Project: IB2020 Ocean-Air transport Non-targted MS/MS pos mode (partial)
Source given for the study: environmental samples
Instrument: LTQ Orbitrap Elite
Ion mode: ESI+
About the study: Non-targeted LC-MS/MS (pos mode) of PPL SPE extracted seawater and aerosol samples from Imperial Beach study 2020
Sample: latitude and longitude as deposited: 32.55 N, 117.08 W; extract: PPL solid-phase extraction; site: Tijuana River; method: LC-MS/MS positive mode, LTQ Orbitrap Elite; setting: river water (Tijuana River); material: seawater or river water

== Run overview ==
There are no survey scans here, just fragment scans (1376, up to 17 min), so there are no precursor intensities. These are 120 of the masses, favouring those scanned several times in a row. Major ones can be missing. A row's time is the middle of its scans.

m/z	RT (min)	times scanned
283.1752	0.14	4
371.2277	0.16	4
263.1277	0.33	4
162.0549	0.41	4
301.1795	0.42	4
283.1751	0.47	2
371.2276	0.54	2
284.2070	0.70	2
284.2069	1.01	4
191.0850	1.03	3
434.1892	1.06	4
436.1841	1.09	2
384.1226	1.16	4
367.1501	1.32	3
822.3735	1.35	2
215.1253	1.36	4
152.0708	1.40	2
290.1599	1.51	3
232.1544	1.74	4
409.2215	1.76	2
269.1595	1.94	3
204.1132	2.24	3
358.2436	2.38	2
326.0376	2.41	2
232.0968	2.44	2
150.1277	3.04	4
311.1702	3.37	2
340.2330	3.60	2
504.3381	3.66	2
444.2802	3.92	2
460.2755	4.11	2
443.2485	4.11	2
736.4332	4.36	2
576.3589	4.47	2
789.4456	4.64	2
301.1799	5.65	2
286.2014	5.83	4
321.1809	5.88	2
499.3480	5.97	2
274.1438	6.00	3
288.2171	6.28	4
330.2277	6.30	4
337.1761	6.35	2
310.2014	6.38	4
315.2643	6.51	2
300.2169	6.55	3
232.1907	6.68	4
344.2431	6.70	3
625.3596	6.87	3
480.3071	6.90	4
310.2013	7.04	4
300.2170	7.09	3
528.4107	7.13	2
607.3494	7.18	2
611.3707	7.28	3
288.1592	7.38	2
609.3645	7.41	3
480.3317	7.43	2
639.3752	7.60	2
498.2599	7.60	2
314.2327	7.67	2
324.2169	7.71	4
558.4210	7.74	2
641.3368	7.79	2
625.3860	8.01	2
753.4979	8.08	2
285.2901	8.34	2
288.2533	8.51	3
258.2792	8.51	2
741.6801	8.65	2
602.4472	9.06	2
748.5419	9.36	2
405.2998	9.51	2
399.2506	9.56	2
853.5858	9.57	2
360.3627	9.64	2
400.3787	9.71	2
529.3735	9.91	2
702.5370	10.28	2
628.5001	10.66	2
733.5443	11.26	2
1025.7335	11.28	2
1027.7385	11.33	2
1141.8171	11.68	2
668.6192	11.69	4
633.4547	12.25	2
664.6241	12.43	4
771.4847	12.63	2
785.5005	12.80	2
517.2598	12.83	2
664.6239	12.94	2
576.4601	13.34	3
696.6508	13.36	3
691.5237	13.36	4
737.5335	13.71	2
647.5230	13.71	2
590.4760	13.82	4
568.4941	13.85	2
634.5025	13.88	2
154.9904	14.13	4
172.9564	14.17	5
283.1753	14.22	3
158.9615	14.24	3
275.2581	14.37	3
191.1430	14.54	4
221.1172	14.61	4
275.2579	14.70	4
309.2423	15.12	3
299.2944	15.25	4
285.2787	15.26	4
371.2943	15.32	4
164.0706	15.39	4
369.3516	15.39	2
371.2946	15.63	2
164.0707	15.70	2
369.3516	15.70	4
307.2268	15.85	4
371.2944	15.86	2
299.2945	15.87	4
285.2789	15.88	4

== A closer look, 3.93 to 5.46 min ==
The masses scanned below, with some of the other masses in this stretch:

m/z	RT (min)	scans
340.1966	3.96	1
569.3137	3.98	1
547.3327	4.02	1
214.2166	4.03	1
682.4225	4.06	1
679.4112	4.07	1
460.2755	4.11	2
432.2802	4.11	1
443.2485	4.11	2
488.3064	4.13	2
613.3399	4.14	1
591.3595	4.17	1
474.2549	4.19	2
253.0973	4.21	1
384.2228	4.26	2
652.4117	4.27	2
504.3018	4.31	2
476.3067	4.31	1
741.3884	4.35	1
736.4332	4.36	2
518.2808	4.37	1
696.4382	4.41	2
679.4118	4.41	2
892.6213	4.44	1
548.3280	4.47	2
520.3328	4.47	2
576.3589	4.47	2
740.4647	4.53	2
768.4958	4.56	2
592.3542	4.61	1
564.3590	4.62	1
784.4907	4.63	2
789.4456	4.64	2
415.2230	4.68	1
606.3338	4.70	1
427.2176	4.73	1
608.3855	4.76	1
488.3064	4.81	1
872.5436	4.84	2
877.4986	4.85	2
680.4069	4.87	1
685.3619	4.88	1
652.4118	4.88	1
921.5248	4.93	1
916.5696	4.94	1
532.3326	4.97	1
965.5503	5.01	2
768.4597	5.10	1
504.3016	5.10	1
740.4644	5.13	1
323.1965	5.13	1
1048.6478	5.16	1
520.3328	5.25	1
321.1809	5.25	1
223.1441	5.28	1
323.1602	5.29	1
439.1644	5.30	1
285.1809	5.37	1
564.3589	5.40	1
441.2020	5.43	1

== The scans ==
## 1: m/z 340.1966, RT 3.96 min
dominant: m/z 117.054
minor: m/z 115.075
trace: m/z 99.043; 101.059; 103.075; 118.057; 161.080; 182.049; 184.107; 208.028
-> Ion C14H30NO8+, likely [M+NH4]+ of C14H26O8; structure open.
Chance of each structure for C14H26O8 [M+NH4]+: CCOC(=O)CCOCCOCCOCCOCCC(=O)O: 20%; CCOC(=O)CCOCCOCCOCCOCC(=O)OC: 13%; other: 67%
Peak formulas, by exact mass: 99.043 = C5H7O2+; 101.059 = C5H9O2+; 103.075 = C5H11O2+; 115.075 = C6H11O2+; 117.054 = C5H9O3+; 161.080 = C7H13O4+

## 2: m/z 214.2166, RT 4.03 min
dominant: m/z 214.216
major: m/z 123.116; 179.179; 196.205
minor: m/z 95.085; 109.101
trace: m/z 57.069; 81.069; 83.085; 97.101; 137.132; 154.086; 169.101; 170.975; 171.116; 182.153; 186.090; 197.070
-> The ion is C13H28NO+.
Peak formulas, by exact mass: 57.069 = C4H9+; 81.069 = C6H9+; 83.085 = C6H11+; 95.085 = C7H11+; 97.101 = C7H13+; 109.101 = C8H13+; 137.132 = C10H17+; 179.179 = C13H23+ (loss of H2O + NH3); 196.205 = C13H26N+ (loss of H2O); 214.216 = C13H28NO+ (precursor)

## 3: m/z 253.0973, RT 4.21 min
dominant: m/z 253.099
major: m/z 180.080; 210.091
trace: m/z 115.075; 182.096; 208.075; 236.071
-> Level 2: Carbamazepine-10,11-epoxide | C15H12N2O2 | [M+H]+ | NC(=O)N1c2ccccc2C2OC2c2ccccc21.
Peak formulas, by exact mass: 180.080 = C13H10N+ (loss of C2H3NO2); 182.096 = C13H12N+ (loss of C2HNO2); 208.075 = C14H10NO+ (loss of CH3NO); 210.091 = C14H12NO+ (loss of HNCO)

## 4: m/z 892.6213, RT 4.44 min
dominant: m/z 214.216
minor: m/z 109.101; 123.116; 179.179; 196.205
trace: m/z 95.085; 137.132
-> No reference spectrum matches. No confident formula. Fragments with one fitting formula: 137.132 C10H17+, 123.116 C9H15+, 109.101 C8H13+, 95.085 C7H11+.

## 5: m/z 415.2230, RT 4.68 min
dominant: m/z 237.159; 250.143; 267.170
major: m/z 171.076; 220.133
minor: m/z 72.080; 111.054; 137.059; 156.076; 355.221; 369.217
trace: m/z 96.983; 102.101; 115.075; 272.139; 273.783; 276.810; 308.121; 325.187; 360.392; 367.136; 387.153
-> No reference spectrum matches. No confident formula. Fragments with one fitting formula: 171.076 C7H11N2O3+, 156.076 C6H10N3O2+, 137.059 C8H9O2+, 115.075 C6H11O2+, 111.054 C5H7N2O+, 72.080 C4H10N+.

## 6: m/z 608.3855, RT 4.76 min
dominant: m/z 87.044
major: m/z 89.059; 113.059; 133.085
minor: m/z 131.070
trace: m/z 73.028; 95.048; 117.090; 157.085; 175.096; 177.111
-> Likely HO-PEG13-OH, OCCOCCOCCOCCOCCOCCOCCOCCOCCOCCOCCOCCOCCO (C26H54O14, [M+NH4]+). Class: Organooxygen compounds.
Chance of each structure for C26H54O14 [M+NH4]+: HO-PEG13-OH, OCCOCCOCCOCCOCCOCCOCCOCCOCCOCCOCCOCCOCCO: 79%; other: 21%
Peak formulas, by exact mass: 73.028 = C3H5O2+; 87.044 = C4H7O2+; 89.059 = C4H9O2+ from *CCOCCO; 95.048 = C6H7O+; 113.059 = C6H9O2+; 117.090 = C6H13O2+; 131.070 = C6H11O3+; 133.085 = C6H13O3+ from *CCOCCOCCO; 157.085 = C8H13O3+; 175.096 = C8H15O4+; 177.111 = C8H17O4+ from *CCOCCOCCOCCO

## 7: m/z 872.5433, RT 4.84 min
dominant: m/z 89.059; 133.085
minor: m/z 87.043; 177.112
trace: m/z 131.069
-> Likely OCCOCCOCCOCCOCCOCCOCCOCCOCCOCCOCCOCCOCCOCCOCCOCCOCCOCCOCCO (C38H78O20, [M+NH4]+).
Chance of each structure for C38H78O20 [M+NH4]+: OCCOCCOCCOCCOCCOCCOCCOCCOCCOCCOCCOCCOCCOCCOCCOCCOCCOCCOCCO: 73%; other: 27%
Peak formulas, by exact mass: 87.043 = C4H7O2+; 89.059 = C4H9O2+ from *CCOCCO; 131.069 = C6H11O3+; 133.085 = C6H13O3+ from *CCOCCOCCO; 177.112 = C8H17O4+ from *CCOCCOCCOCCO

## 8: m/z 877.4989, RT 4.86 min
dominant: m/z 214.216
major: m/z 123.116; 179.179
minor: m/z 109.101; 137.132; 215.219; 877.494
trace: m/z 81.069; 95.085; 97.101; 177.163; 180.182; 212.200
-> Comes out with scan 7, and together they fit one molecule, C38H78O20, as [M+NH4]+ there and [M+Na]+ here. The ion is then C38H78NaO20+.

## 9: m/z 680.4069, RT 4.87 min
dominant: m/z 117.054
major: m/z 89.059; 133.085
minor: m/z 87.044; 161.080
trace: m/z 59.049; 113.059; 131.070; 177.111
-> Tentatively COC(=O)COCCOCCOCCOCCOCCOCCOCCOCCOCCOCCOCCOCCOCCO (C29H58O16, [M+NH4]+). Class: Carboxylic acids and derivatives.
Chance of each structure for C29H58O16 [M+NH4]+: COC(=O)COCCOCCOCCOCCOCCOCCOCCOCCOCCOCCOCCOCCOCCO: 68%; O=C(O)CCOCCOCCOCCOCCOCCOCCOCCOCCOCCOCCOCCOCCOCCO: 3%; other: 29%
Peak formulas, by exact mass: 59.049 = C3H7O+; 87.044 = C4H7O2+; 89.059 = C4H9O2+; 113.059 = C6H9O2+; 117.054 = C5H9O3+; 131.070 = C6H11O3+; 133.085 = C6H13O3+; 161.080 = C7H13O4+; 177.111 = C8H17O4+

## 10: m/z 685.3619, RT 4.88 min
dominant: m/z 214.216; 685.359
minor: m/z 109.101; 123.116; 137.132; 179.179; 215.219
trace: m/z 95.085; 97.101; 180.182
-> Elutes with scan 9, and the two masses fit one molecule, C29H58O16, as [M+NH4]+ there and [M+Na]+ here. So this ion is probably C29H58NaO16+.

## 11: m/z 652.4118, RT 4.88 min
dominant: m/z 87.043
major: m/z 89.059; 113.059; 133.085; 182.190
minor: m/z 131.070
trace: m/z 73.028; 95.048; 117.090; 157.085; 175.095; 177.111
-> The ion is C28H62NO15+. Class: Organooxygen compounds.
Peak formulas, by exact mass: 73.028 = C3H5O2+; 87.043 = C4H7O2+; 89.059 = C4H9O2+; 95.048 = C6H7O+; 113.059 = C6H9O2+; 117.090 = C6H13O2+; 131.070 = C6H11O3+; 133.085 = C6H13O3+; 157.085 = C8H13O3+; 175.095 = C8H15O4+; 177.111 = C8H17O4+; 182.190 = C12H24N+

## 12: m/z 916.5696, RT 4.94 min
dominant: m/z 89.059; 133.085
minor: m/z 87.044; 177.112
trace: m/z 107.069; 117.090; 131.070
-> Likely OCCOCCOCCOCCOCCOCCOCCOCCOCCOCCOCCOCCOCCOCCOCCOCCOCCOCCOCCOCCO (C40H82O21, [M+NH4]+). Class: Organooxygen compounds.
Chance of each structure for C40H82O21 [M+NH4]+: OCCOCCOCCOCCOCCOCCOCCOCCOCCOCCOCCOCCOCCOCCOCCOCCOCCOCCOCCOCCO: 77%; other: 23%
Peak formulas, by exact mass: 87.044 = C4H7O2+; 89.059 = C4H9O2+ from *CCOCCO; 107.069 = C4H11O3+ from *OCCOCCO; 117.090 = C6H13O2+; 131.070 = C6H11O3+; 133.085 = C6H13O3+ from *CCOCCOCCO; 177.112 = C8H17O4+ from *CCOCCOCCOCCO

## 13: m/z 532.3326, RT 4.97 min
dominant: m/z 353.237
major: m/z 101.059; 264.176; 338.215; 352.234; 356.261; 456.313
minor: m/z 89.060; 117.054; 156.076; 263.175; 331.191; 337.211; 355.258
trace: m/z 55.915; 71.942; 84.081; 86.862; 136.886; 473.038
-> The ion is C23H50NO12+. A better scan would help confirm this.

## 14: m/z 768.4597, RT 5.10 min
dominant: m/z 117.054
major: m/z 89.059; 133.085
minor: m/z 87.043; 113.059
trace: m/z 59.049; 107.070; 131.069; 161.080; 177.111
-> Tentatively COC(=O)COCCOCCOCCOCCOCCOCCOCCOCCOCCOCCOCCOCCOCCOCCOCCO (C33H66O18, [M+NH4]+). Class: Carboxylic acids and derivatives.
Chance of each structure for C33H66O18 [M+NH4]+: COC(=O)COCCOCCOCCOCCOCCOCCOCCOCCOCCOCCOCCOCCOCCOCCOCCO: 52%; O=C(O)CCOCCOCCOCCOCCOCCOCCOCCOCCOCCOCCOCCOCCOCCOCCOCCO: 9%; other: 39%
Peak formulas, by exact mass: 59.049 = C3H7O+; 87.043 = C4H7O2+; 89.059 = C4H9O2+; 107.070 = C4H11O3+; 113.059 = C6H9O2+; 117.054 = C5H9O3+; 131.069 = C6H11O3+; 133.085 = C6H13O3+; 161.080 = C7H13O4+; 177.111 = C8H17O4+

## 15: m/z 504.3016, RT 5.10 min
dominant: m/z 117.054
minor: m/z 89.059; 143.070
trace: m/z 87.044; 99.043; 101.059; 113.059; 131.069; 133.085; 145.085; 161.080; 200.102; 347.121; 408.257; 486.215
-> Ion C21H46NO12+, likely [M+NH4]+ of C21H42O12; structure open.
Chance of each structure for C21H42O12 [M+NH4]+: COC(=O)COCCOCCOCCOCCOCCOCCOCCOCCOCCO: 21%; O=C(O)CCOCCOCCOCCOCCOCCOCCOCCOCCOCCO: 15%; other: 64%
Peak formulas, by exact mass: 87.044 = C4H7O2+; 89.059 = C4H9O2+; 99.043 = C5H7O2+; 101.059 = C5H9O2+; 113.059 = C6H9O2+; 117.054 = C5H9O3+; 131.069 = C6H11O3+; 133.085 = C6H13O3+; 143.070 = C7H11O3+; 145.085 = C7H13O3+; 161.080 = C7H13O4+; 408.257 = C19H38NO8+

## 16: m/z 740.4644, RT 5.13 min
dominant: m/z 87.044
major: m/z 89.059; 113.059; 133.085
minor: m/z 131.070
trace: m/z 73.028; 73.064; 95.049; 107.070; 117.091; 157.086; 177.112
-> Tentatively HO-PEG16-OH, OCCOCCOCCOCCOCCOCCOCCOCCOCCOCCOCCOCCOCCOCCOCCOCCO (C32H66O17, [M+NH4]+). Class: Organooxygen compounds.
Chance of each structure for C32H66O17 [M+NH4]+: HO-PEG16-OH, OCCOCCOCCOCCOCCOCCOCCOCCOCCOCCOCCOCCOCCOCCOCCOCCO: 60%; CCOC(O)COCCOCCOCCOCCOCCOCCOCCOCCOCCOCCOCCOCCOCCOCCO: 5%; other: 35%
Peak formulas, by exact mass: 73.028 = C3H5O2+; 73.064 = C4H9O+; 87.044 = C4H7O2+; 89.059 = C4H9O2+; 95.049 = C6H7O+; 107.070 = C4H11O3+; 113.059 = C6H9O2+; 117.091 = C6H13O2+; 131.070 = C6H11O3+; 133.085 = C6H13O3+; 157.086 = C8H13O3+; 177.112 = C8H17O4+

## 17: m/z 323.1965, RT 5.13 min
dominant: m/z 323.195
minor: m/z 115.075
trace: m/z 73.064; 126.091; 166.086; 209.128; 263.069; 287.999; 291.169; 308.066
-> The ion is C17H27N2O4+.
Peak formulas, by exact mass: 73.064 = C4H9O+; 115.075 = C6H11O2+; 126.091 = C7H12NO+; 166.086 = C9H12NO2+; 209.128 = C11H17N2O2+; 291.169 = C16H23N2O3+ (loss of CH4O); 323.195 = C17H27N2O4+ (precursor)

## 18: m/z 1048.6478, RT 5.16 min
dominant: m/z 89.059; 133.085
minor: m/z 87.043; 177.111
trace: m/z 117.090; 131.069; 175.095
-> Tentatively OCCOCCOCCOCCOCCOCCOCCOCCOCCOCCOCCOCCOCCOCCOCCOCCOCCOCCOCCOCCOCCOCCOCCO (C46H94O24, [M+NH4]+).
Chance of each structure for C46H94O24 [M+NH4]+: OCCOCCOCCOCCOCCOCCOCCOCCOCCOCCOCCOCCOCCOCCOCCOCCOCCOCCOCCOCCOCCOCCOCCO: 66%; other: 34%
Peak formulas, by exact mass: 87.043 = C4H7O2+; 89.059 = C4H9O2+; 117.090 = C6H13O2+; 131.069 = C6H11O3+; 133.085 = C6H13O3+; 175.095 = C8H15O4+; 177.111 = C8H17O4+

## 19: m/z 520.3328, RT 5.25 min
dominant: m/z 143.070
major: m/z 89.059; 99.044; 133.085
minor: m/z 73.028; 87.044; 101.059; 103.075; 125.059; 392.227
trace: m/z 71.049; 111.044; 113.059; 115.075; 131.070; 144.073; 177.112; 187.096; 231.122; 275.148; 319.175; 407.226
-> Ion C22H50NO12+, likely [M+NH4]+ of C22H46O12; structure open.
Chance of each structure for C22H46O12 [M+NH4]+: undecaethylene glycol, OCCOCCOCCOCCOCCOCCOCCOCCOCCOCCOCCO: 10%; other: 90%
Peak formulas, by exact mass: 71.049 = C4H7O+; 73.028 = C3H5O2+; 87.044 = C4H7O2+; 89.059 = C4H9O2+; 99.044 = C5H7O2+; 101.059 = C5H9O2+; 103.075 = C5H11O2+; 111.044 = C6H7O2+; 113.059 = C6H9O2+; 115.075 = C6H11O2+; 125.059 = C7H9O2+; 131.070 = C6H11O3+; 133.085 = C6H13O3+; 143.070 = C7H11O3+; 177.112 = C8H17O4+; 187.096 = C9H15O4+; 231.122 = C11H19O5+; 275.148 = C13H23O6+; 407.226 = C19H35O9+

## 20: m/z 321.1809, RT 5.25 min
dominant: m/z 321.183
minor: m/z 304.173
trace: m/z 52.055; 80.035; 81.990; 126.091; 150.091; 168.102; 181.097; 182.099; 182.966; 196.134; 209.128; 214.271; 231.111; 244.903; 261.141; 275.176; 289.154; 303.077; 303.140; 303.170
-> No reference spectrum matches. No confident formula. Losses from the precursor: CH4O to 289.154. Fragments with one fitting formula: 150.091 C9H12NO+, 126.091 C7H12NO+.

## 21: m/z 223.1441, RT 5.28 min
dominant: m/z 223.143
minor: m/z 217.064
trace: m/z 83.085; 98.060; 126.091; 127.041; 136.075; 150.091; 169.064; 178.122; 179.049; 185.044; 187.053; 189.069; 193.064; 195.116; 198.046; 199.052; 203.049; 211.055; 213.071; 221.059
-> Ion formula probably C12H19N2O2+. This spectrum alone may not be enough to confirm it.

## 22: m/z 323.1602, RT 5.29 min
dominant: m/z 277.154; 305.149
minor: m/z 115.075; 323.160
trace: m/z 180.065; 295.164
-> Ion C16H23N2O5+, likely [M+H]+ of C16H22N2O5; structure open.
Peak formulas, by exact mass: 115.075 = C6H11O2+; 180.065 = C9H10NO3+; 277.154 = C15H21N2O3+ (loss of CH2O2); 295.164 = C15H23N2O4+ (loss of CO); 305.149 = C16H21N2O4+ (loss of H2O); 323.160 = C16H23N2O5+ (precursor)

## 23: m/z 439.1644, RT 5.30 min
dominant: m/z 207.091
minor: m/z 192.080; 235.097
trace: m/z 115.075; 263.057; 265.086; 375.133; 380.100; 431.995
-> Ion C22H24ClN6O2+, likely [M+H]+ of C22H23ClN6O2; structure open. Class: Azoles.
Chance of each structure for C22H23ClN6O2 [M+H]+: CCCC(O)c1nc(Cl)c(CO)n1Cc1ccc(-c2ccccc2-c2nn[nH]n2)cc1: 18%; CC(O)CCc1nc(Cl)c(CO)n1Cc1ccc(-c2ccccc2-c2nn[nH]n2)cc1: 13%; CCCCc1nc(Cl)c(C(O)O)n1Cc1ccc(-c2ccccc2-c2nn[nH]n2)cc1: 6%; other: 63%
Peak formulas, by exact mass: 115.075 = C6H11O2+; 192.080 = C14H10N+; 207.091 = C14H11N2+; 235.097 = C14H11N4+; 263.057 = C13H12ClN2O2+

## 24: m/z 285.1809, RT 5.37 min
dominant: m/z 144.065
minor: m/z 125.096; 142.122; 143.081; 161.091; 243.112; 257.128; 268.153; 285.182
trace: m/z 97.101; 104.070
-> Ion C14H25N2O4+, likely [M+H]+ of C14H24N2O4; structure open.
Chance of each structure for C14H24N2O4 [M+H]+: CCCCCC=CC(=O)NC(CCC(N)=O)C(=O)OC (in silico): 15%; CCCCCC=CC(=O)NC(CCCC(N)=O)C(=O)O (in silico): 4%; other: 81%
Peak formulas, by exact mass: 97.101 = C7H13+; 104.070 = C4H10NO2+; 125.096 = C8H13O+; 142.122 = C8H16NO+; 143.081 = C6H11N2O2+; 144.065 = C6H10NO3+; 161.091 = C6H13N2O3+; 268.153 = C14H22NO4+ (loss of NH3); 285.182 = C14H25N2O4+ (precursor)

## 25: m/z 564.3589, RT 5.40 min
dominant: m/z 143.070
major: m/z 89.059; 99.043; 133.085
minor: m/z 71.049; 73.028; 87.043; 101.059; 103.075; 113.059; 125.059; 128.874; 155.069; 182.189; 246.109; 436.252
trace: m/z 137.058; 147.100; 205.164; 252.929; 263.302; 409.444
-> Ion C24H54NO13+, likely [M+NH4]+ of C24H50O13; structure open.
Chance of each structure for C24H50O13 [M+NH4]+: dodecaethylene glycol, OCCOCCOCCOCCOCCOCCOCCOCCOCCOCCOCCOCCO: 20%; other: 80%
Peak formulas, by exact mass: 71.049 = C4H7O+; 73.028 = C3H5O2+; 87.043 = C4H7O2+; 89.059 = C4H9O2+; 99.043 = C5H7O2+; 101.059 = C5H9O2+; 103.075 = C5H11O2+; 113.059 = C6H9O2+; 125.059 = C7H9O2+; 133.085 = C6H13O3+; 143.070 = C7H11O3+; 147.100 = C7H15O3+; 155.069 = C8H11O3+; 182.189 = C12H24N+

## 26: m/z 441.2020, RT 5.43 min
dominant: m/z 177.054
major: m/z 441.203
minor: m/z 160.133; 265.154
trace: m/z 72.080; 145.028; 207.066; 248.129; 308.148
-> Ion C24H29N2O6+, likely [M+H]+ of C24H28N2O6; structure open.
Peak formulas, by exact mass: 72.080 = C4H10N+; 145.028 = C9H5O2+; 160.133 = C8H18NO2+; 177.054 = C10H9O3+; 265.154 = C14H21N2O3+; 308.148 = C16H22NO5+; 441.203 = C24H29N2O6+ (precursor)

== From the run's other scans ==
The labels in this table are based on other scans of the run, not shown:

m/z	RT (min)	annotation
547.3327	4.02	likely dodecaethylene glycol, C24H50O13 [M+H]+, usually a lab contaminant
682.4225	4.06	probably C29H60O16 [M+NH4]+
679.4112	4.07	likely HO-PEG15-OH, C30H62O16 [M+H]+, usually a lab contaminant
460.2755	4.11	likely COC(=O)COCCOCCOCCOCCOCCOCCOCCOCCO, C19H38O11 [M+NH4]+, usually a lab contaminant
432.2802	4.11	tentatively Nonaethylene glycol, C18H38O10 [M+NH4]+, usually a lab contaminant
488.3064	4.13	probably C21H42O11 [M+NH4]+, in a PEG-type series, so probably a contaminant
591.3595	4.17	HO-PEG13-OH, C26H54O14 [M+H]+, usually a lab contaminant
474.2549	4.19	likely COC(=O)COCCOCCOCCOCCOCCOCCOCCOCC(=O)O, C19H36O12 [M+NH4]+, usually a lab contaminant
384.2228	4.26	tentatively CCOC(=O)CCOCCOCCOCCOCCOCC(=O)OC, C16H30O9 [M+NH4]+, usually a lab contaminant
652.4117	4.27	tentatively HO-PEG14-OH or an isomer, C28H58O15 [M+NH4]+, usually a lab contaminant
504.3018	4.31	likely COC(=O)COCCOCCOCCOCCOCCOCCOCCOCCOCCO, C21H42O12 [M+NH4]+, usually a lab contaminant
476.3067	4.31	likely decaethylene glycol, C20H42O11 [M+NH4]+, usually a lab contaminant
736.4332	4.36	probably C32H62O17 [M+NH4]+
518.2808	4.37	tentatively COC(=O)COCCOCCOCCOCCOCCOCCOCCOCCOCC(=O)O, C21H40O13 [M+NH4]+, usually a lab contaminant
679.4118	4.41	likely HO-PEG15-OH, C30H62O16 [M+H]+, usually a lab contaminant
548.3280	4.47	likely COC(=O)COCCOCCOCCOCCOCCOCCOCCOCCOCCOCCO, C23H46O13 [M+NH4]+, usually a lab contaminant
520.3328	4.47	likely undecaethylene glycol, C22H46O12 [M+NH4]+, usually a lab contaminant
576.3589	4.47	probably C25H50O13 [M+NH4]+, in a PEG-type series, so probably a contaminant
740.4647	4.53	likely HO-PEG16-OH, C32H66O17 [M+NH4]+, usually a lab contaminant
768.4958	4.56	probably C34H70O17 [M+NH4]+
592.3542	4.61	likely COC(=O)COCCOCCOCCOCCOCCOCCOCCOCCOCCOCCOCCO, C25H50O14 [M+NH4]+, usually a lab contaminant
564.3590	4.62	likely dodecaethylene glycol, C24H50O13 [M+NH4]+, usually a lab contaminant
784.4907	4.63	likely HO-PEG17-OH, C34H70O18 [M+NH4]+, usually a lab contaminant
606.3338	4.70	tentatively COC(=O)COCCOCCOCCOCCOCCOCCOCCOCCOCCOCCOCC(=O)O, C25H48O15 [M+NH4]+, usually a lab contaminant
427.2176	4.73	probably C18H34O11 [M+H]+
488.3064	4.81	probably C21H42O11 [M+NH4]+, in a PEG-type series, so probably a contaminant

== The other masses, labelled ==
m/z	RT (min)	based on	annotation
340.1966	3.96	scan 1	probably C14H26O8 [M+NH4]+
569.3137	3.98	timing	probably [M+Na]+ of the molecule that gives 547.3327 (likely dodecaethylene glycol), usually a lab contaminant
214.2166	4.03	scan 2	C13H28NO+
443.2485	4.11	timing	probably [M+H]+ of the molecule that gives 460.2755 (likely COC(=O)COCCOCCOCCOCCOCCOCCOCCOCCO), usually a lab contaminant
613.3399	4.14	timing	probably [M+Na]+ of the molecule that gives 591.3595 (HO-PEG13-OH), usually a lab contaminant
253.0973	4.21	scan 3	putatively Carbamazepine-10,11-epoxide, C15H12N2O2 [M+H]+
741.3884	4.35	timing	probably [M+Na]+ of the molecule that gives 736.4332 (C32H62O17)
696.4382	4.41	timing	probably [M+NH4]+ of the molecule that gives 679.4118 (likely HO-PEG15-OH), usually a lab contaminant
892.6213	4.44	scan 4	unassigned
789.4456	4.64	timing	probably [M+Na]+ of the molecule that gives 784.4907 (likely HO-PEG17-OH), usually a lab contaminant
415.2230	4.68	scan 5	unassigned
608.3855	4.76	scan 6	likely HO-PEG13-OH, C26H54O14 [M+NH4]+, usually a lab contaminant
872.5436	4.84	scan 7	likely OCCOCCOCCOCCOCCOCCOCCOCCOCCOCCOCCOCCOCCOCCOCCOCCOCCOCCOCCO, C38H78O20 [M+NH4]+, usually a lab contaminant
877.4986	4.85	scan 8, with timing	probably [M+Na]+ of the molecule that gives 872.5436 (C38H78O20), usually a lab contaminant
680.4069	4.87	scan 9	tentatively COC(=O)COCCOCCOCCOCCOCCOCCOCCOCCOCCOCCOCCOCCOCCO, C29H58O16 [M+NH4]+, usually a lab contaminant
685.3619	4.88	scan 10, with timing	probably [M+Na]+ of the molecule that gives 680.4069 (C29H58O16), usually a lab contaminant
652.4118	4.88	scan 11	C28H62NO15+, in a PEG-type series, so probably a contaminant
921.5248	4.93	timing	probably [M+Na]+ of the molecule that gives 916.5696 (C40H82O21), usually a lab contaminant
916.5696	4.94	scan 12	likely OCCOCCOCCOCCOCCOCCOCCOCCOCCOCCOCCOCCOCCOCCOCCOCCOCCOCCOCCOCCO, C40H82O21 [M+NH4]+, usually a lab contaminant
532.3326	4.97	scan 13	probably C23H50NO12+, in a PEG-type series, so probably a contaminant
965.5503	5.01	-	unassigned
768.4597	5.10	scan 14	tentatively COC(=O)COCCOCCOCCOCCOCCOCCOCCOCCOCCOCCOCCOCCOCCOCCOCCO, C33H66O18 [M+NH4]+, usually a lab contaminant
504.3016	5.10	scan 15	probably C21H42O12 [M+NH4]+
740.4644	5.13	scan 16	tentatively HO-PEG16-OH, C32H66O17 [M+NH4]+, usually a lab contaminant
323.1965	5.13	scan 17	C17H27N2O4+
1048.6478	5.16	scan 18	tentatively OCCOCCOCCOCCOCCOCCOCCOCCOCCOCCOCCOCCOCCOCCOCCOCCOCCOCCOCCOCCOCCOCCOCCO, C46H94O24 [M+NH4]+, usually a lab contaminant
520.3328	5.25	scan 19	probably C22H46O12 [M+NH4]+
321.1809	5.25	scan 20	unassigned
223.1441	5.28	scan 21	tentatively C12H19N2O2+
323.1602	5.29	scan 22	probably C16H22N2O5 [M+H]+
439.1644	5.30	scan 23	probably C22H23ClN6O2 [M+H]+
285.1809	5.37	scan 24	probably C14H24N2O4 [M+H]+
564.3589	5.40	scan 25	probably C24H50O13 [M+NH4]+
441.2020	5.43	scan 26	probably C24H28N2O6 [M+H]+

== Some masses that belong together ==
- At 4.02 min, 2 masses probably come from one molecule, likely dodecaethylene glycol (C24H50O13), usually a lab contaminant: 547.3327 [M+H]+ and 569.3137 [M+Na]+.
- At 4.11 min, 2 masses probably come from one molecule, likely COC(=O)COCCOCCOCCOCCOCCOCCOCCOCCO (C19H38O11), usually a lab contaminant: 460.2755 [M+NH4]+ and 443.2485 [M+H]+.
- At 4.17 min, 2 masses probably come from one molecule, HO-PEG13-OH (C26H54O14), usually a lab contaminant: 591.3595 [M+H]+ and 613.3399 [M+Na]+.
- At 4.36 min, 2 masses probably come from one molecule, C32H62O17: 736.4332 [M+NH4]+ and 741.3884 [M+Na]+.
- At 4.41 min, 2 masses probably come from one molecule, likely HO-PEG15-OH (C30H62O16), usually a lab contaminant: 679.4118 [M+H]+ and 696.4382 [M+NH4]+.
- At 4.63 min, 2 masses probably come from one molecule, likely HO-PEG17-OH (C34H70O18), usually a lab contaminant: 784.4907 [M+NH4]+ and 789.4456 [M+Na]+.
- At 4.84 min, 2 masses probably come from one molecule, likely OCCOCCOCCOCCOCCOCCOCCOCCOCCOCCOCCOCCOCCOCCOCCOCCOCCOCCOCCO (C38H78O20), usually a lab contaminant: 872.5436 [M+NH4]+ and 877.4986 [M+Na]+.
- At 4.87 min, 2 masses probably come from one molecule, tentatively COC(=O)COCCOCCOCCOCCOCCOCCOCCOCCOCCOCCOCCOCCOCCO (C29H58O16), usually a lab contaminant: 680.4069 [M+NH4]+ and 685.3619 [M+Na]+.
- At 4.94 min, 2 masses probably come from one molecule, likely OCCOCCOCCOCCOCCOCCOCCOCCOCCOCCOCCOCCOCCOCCOCCOCCOCCOCCOCCOCCO (C40H82O21), usually a lab contaminant: 916.5696 [M+NH4]+ and 921.5248 [M+Na]+.